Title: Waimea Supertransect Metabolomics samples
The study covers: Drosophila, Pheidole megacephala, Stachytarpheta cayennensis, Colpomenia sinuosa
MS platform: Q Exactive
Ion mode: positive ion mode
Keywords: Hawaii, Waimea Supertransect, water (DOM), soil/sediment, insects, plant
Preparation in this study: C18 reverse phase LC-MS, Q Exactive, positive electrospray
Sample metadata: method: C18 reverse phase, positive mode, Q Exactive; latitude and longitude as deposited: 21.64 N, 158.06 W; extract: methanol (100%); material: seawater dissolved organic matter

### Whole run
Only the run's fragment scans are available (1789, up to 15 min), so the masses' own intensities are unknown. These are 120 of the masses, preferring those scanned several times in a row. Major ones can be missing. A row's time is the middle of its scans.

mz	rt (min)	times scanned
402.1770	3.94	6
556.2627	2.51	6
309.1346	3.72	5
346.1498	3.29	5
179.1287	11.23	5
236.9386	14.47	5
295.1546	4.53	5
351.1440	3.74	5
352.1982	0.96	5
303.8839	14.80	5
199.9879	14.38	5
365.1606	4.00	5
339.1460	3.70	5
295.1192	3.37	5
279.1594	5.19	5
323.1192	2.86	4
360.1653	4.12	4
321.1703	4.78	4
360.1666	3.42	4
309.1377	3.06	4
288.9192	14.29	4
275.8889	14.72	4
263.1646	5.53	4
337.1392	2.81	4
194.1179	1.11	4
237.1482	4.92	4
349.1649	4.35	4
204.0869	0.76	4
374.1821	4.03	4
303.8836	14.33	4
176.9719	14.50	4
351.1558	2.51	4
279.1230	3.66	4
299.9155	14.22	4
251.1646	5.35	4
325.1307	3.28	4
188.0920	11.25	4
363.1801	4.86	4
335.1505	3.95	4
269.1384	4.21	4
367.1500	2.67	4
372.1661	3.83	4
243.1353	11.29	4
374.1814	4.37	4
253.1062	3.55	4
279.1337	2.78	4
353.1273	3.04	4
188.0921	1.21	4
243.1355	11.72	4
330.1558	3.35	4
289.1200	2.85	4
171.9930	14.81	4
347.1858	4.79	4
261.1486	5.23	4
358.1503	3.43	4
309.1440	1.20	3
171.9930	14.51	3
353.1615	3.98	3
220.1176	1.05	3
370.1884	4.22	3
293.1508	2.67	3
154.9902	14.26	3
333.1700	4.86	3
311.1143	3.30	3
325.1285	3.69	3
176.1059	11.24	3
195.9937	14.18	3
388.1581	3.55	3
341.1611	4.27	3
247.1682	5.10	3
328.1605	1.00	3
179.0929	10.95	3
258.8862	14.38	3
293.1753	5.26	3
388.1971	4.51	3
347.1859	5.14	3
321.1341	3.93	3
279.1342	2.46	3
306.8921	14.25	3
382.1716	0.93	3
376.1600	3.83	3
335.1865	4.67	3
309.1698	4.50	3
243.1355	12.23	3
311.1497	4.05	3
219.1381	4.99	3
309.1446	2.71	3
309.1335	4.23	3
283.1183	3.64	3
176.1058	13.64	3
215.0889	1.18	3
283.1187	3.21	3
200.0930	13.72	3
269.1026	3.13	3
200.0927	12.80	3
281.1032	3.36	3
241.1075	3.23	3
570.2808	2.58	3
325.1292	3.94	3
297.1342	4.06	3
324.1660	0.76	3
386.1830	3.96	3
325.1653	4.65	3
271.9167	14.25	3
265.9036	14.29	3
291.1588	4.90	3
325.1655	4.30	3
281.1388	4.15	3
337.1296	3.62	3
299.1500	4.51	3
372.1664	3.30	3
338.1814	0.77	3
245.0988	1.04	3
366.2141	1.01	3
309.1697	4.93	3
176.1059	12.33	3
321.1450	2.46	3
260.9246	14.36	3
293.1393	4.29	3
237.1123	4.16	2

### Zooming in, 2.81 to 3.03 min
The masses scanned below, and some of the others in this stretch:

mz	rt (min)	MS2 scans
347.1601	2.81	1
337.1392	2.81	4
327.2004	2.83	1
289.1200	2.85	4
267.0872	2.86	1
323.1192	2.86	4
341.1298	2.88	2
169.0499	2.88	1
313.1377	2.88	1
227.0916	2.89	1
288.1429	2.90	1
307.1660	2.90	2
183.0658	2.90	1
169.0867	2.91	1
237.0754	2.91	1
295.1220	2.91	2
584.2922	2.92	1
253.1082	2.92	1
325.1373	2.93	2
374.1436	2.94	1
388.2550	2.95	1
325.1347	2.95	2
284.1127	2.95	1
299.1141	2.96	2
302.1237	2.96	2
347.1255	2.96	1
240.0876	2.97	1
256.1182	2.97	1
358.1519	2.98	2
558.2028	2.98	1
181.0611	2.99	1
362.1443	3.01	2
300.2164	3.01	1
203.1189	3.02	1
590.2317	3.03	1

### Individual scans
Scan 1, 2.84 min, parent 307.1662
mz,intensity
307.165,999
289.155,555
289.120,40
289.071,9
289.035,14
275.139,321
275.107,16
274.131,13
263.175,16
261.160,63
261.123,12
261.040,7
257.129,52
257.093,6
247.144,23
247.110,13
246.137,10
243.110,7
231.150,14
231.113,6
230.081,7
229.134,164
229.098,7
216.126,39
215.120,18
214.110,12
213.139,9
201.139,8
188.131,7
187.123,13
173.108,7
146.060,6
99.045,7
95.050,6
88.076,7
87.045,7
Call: The ion is C16H23N2O4+.

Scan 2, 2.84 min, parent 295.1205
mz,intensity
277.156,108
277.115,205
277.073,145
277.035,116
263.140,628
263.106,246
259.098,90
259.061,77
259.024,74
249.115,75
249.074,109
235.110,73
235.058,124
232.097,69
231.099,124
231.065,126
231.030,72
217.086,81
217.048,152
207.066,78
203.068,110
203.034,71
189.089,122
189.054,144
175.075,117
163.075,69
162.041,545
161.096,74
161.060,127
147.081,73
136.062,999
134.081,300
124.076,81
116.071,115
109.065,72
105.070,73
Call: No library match. No formula scored well. Small ions: 116.071 C5H10NO2+, 105.070 C8H9+.

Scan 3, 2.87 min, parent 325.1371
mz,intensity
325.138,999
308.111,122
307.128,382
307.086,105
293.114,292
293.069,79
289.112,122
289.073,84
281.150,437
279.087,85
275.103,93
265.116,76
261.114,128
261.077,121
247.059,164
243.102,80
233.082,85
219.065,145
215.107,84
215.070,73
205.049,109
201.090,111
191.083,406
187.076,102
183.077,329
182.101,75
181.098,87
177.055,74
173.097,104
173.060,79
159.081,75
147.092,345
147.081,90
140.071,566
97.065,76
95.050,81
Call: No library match. Ranked ion formulas (unconfirmed): C13H22N2NaO6+ 0.23. Precursor loses NH3 to 308.111, H2O to 307.128, CH4O to 293.114, C2H4O2 to 265.116. Small ions: 147.092 C9H11N2+.

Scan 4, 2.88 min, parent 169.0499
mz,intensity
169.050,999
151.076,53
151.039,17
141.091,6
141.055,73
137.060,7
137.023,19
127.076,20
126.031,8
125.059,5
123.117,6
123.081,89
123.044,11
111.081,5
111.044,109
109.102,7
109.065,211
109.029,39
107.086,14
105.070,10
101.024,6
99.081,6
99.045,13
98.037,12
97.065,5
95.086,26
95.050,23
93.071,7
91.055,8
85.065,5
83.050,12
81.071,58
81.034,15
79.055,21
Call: The ion is C8H9O4+.

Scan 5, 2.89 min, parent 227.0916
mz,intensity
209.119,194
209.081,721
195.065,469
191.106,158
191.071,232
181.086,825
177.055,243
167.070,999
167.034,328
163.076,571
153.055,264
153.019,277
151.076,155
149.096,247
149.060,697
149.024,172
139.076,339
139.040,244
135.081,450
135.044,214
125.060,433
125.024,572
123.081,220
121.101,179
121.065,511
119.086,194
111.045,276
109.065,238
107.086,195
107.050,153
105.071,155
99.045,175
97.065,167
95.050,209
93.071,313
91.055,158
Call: C11H15O5+; most likely C11H14O5 as [M+H]+. No structure assigned.

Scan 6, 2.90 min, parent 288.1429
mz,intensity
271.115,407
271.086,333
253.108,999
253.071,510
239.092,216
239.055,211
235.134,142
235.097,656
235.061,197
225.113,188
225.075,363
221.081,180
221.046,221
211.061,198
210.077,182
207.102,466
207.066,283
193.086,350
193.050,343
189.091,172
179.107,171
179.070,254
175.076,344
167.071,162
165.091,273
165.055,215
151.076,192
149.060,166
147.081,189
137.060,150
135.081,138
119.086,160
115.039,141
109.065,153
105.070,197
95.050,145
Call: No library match. No formula scored well. Precursor loses H2O + NH3 to 253.108. Small ions: 119.086 C9H11+, 115.039 C5H7O3+, 105.070 C8H9+.

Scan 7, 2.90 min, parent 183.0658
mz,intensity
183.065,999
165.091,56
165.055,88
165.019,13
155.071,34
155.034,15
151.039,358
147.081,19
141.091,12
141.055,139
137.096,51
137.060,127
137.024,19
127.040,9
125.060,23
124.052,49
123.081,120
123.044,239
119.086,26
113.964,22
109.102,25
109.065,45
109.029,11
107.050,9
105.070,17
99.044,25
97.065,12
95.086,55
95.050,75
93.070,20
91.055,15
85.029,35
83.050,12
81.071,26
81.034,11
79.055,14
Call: C9H11O4+; most likely C9H10O4 as [M+H]+. No structure assigned.

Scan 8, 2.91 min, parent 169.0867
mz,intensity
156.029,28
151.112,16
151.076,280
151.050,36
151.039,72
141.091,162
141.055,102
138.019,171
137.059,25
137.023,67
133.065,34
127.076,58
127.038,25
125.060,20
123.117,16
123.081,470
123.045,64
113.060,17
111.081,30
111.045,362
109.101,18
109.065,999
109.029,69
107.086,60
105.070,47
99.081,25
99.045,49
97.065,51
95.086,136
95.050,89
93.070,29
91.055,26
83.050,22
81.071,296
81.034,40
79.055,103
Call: The ion is C9H13O3+.

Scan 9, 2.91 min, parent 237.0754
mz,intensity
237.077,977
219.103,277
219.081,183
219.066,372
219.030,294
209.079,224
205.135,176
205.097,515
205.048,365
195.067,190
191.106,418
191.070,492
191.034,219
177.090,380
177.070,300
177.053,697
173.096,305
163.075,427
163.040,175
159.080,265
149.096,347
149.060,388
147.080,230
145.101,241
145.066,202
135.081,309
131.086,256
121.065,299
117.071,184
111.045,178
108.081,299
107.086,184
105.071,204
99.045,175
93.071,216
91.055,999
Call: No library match. No formula scored well. Precursor loses H2O to 219.066, CH2O2 to 191.070, C2H6O to 191.034, C2H2O3 to 163.075. Small ions: 131.086 C10H11+, 117.071 C9H9+, 105.071 C8H9+, 93.071 C7H9+, 91.055 C7H7+.

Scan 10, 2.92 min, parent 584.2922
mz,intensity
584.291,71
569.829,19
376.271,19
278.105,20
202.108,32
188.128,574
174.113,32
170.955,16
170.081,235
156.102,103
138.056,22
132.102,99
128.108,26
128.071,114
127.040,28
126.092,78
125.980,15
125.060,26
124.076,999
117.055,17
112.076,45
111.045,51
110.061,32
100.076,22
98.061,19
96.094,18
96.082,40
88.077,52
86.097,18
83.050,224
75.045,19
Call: Best ion formula, uncertain: C25H46NO14+. A better scan would help confirm this.

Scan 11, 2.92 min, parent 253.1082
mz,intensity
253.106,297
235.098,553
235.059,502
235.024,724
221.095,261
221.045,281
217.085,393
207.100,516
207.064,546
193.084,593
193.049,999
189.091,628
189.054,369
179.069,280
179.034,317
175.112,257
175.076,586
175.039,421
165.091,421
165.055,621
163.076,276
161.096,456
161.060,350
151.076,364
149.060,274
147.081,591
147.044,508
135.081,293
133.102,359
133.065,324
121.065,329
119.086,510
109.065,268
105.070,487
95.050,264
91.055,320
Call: Assigned ions: 189.091 C12H13O2+, 165.055 C9H9O3+. The ion is C13H17O5+.

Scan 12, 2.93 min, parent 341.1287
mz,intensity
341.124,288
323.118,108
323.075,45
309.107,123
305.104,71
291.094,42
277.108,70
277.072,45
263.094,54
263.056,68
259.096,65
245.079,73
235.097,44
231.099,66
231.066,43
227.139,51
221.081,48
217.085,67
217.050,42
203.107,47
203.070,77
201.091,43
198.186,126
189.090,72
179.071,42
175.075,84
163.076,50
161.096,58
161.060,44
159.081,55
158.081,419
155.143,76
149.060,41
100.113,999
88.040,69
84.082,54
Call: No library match. No formula scored well. Precursor loses H2O to 323.118. Small ions: 100.113 C6H14N+, 88.040 C3H6NO2+, 84.082 C5H10N+.

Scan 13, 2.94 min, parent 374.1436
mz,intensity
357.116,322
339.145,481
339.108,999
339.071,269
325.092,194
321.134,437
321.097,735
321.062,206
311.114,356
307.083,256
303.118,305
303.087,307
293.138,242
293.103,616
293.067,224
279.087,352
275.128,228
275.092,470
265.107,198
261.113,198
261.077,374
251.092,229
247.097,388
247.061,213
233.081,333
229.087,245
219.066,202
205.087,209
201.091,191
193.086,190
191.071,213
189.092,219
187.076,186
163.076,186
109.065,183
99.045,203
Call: C16H24NO9+; most likely C16H20O9 as [M+NH4]+. No structure assigned. A better scan would help confirm this.

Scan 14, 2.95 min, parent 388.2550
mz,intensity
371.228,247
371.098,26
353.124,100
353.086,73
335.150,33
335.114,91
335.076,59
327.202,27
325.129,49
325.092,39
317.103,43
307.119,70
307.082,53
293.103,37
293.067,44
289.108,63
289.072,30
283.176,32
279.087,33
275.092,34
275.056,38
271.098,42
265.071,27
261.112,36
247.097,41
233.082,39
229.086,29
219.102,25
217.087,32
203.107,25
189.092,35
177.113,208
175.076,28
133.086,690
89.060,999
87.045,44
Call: Likely Octaethylene glycol, OCCOCCOCCOCCOCCOCCOCCOCCO (C16H34O9, [M+NH4]+).
Candidates for C16H34O9 [M+NH4]+, with the chance of each: Octaethylene glycol, OCCOCCOCCOCCOCCOCCOCCOCCO: 86% | something else: 14%

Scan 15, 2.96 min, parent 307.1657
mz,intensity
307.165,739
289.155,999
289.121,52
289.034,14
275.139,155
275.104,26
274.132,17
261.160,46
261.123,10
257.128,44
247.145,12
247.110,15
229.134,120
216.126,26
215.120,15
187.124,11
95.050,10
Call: C16H23N2O4+; most likely C16H22N2O4 as [M+H]+. No structure assigned.

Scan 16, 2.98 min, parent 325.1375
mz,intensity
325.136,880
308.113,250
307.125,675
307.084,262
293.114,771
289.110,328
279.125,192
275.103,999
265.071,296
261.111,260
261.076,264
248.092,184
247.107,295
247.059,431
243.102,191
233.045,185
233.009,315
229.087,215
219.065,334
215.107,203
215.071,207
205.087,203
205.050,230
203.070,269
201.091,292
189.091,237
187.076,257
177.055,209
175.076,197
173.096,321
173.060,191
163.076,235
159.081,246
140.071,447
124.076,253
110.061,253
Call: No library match. No formula scored well. Precursor loses NH3 to 308.113, CH4O to 293.114.

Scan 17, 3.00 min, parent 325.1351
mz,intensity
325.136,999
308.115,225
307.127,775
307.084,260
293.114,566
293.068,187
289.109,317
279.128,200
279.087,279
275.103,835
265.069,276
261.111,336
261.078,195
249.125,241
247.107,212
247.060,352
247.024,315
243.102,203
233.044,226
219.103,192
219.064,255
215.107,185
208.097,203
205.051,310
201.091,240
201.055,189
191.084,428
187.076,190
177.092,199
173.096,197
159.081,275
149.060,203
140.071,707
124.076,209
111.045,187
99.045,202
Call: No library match. Ranked ion formulas (unconfirmed): C13H22N2NaO6+ 0.11. Precursor loses H2O to 307.127.

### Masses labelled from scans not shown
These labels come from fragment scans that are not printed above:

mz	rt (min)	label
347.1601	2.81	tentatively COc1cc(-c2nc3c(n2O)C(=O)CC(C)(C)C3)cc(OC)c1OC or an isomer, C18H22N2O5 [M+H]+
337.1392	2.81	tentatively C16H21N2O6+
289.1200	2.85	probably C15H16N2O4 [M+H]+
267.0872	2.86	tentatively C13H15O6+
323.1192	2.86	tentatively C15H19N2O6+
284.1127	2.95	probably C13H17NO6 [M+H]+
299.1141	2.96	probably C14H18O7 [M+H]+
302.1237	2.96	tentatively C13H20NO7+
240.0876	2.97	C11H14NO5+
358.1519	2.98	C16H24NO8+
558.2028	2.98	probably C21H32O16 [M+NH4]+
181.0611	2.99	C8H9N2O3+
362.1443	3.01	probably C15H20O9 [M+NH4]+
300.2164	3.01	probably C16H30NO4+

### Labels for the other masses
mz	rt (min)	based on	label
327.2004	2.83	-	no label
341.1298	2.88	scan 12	no label
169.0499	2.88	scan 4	C8H9O4+
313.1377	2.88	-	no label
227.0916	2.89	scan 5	probably C11H14O5 [M+H]+
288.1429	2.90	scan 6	no label
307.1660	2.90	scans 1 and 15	probably C16H22N2O4 [M+H]+
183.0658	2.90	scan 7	probably C9H10O4 [M+H]+
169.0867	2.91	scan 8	C9H13O3+
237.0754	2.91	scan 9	no label
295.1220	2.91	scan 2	no label
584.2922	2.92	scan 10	tentatively C25H46NO14+
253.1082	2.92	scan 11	C13H17O5+
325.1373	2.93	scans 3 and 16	no label
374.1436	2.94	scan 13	probably C16H20O9 [M+NH4]+
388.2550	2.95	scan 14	likely Octaethylene glycol, C16H34O9 [M+NH4]+, usually a lab contaminant
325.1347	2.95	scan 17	no label
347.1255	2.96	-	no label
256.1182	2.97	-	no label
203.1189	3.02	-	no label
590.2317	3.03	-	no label